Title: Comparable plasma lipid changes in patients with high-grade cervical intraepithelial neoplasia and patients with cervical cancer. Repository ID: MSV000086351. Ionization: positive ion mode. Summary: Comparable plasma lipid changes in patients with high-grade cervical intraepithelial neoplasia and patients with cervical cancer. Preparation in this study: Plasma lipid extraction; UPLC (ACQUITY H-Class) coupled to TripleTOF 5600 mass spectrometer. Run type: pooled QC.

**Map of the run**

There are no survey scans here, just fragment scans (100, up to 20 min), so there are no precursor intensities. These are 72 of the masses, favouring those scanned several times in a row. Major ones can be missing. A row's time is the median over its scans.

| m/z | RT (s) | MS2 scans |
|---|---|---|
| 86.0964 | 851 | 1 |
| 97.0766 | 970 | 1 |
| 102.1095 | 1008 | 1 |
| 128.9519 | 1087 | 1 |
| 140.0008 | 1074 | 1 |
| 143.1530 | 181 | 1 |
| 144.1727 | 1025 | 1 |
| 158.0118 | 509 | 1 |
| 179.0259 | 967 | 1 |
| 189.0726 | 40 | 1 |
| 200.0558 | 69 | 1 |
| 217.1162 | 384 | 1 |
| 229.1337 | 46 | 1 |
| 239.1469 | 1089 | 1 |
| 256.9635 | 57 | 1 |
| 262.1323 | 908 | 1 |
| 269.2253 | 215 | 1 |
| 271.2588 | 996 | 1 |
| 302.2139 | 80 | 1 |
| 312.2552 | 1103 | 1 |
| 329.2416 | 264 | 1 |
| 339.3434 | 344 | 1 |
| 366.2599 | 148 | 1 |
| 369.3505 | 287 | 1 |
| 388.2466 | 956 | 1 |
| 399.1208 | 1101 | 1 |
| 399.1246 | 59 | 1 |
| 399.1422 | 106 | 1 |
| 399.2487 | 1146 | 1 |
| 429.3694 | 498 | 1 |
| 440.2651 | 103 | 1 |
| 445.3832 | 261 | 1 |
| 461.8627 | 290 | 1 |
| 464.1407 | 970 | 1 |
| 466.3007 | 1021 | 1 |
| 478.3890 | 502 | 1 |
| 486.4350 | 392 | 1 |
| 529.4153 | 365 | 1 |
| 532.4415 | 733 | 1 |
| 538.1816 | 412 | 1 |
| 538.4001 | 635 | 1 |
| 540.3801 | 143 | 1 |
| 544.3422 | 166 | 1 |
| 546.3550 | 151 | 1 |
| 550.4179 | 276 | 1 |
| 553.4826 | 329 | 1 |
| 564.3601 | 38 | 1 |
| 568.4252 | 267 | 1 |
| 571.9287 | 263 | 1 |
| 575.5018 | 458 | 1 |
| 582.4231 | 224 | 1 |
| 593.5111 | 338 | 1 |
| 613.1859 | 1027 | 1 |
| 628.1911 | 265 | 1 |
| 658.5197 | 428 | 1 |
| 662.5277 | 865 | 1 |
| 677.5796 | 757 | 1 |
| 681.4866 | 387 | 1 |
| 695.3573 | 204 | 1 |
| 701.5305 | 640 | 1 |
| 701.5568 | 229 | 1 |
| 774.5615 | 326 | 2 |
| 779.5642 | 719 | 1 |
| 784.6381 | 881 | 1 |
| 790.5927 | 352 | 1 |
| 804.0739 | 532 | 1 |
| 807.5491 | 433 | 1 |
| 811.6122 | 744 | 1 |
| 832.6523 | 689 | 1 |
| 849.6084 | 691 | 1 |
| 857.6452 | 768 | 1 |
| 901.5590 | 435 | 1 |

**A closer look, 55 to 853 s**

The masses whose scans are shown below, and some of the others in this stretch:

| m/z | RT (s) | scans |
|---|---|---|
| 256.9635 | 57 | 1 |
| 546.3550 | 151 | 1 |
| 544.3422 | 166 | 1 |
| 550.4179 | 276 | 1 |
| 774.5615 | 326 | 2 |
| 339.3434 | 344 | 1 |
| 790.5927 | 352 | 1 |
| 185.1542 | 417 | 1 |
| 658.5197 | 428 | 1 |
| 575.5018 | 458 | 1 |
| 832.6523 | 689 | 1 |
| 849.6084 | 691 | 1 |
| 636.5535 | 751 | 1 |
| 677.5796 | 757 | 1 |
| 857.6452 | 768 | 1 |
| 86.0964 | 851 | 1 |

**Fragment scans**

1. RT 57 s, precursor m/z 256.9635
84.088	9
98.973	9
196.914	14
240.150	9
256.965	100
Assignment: Reads as inorganic or metal-containing ion.

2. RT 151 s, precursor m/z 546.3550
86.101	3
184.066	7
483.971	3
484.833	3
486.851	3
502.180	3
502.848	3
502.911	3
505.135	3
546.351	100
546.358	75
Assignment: A weak lead: LPC 20:3, C28H52NO7P, [M+H]+.

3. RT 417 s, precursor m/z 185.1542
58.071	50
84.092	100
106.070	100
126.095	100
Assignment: Best ion formula, uncertain: C11H21O2+.

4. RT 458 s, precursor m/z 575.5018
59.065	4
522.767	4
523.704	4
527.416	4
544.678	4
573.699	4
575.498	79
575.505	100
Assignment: Reads as inorganic or metal-containing ion.

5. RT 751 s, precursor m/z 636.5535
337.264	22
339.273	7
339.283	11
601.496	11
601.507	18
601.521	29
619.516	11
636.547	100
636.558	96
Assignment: Best ion formula, uncertain: C39H74NO5+.

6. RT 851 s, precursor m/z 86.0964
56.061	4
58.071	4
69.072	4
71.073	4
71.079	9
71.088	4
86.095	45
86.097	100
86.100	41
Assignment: Best ion formula, uncertain: C5H12N+.

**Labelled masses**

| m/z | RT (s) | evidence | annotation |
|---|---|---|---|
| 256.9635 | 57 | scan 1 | probably an inorganic or metal-containing ion |
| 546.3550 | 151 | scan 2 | tentatively LPC 20:3, C28H52NO7P [M+H]+ |
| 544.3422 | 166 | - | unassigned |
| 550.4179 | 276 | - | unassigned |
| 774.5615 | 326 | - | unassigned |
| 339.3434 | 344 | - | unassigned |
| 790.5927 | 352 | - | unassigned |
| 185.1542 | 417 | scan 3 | tentatively C11H21O2+ |
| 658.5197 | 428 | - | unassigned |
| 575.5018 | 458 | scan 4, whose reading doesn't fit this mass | unassigned |
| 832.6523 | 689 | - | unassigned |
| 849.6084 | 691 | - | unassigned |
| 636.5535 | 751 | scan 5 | tentatively C39H74NO5+ |
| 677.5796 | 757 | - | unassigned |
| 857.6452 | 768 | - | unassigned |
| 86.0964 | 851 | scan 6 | tentatively C5H12N+ |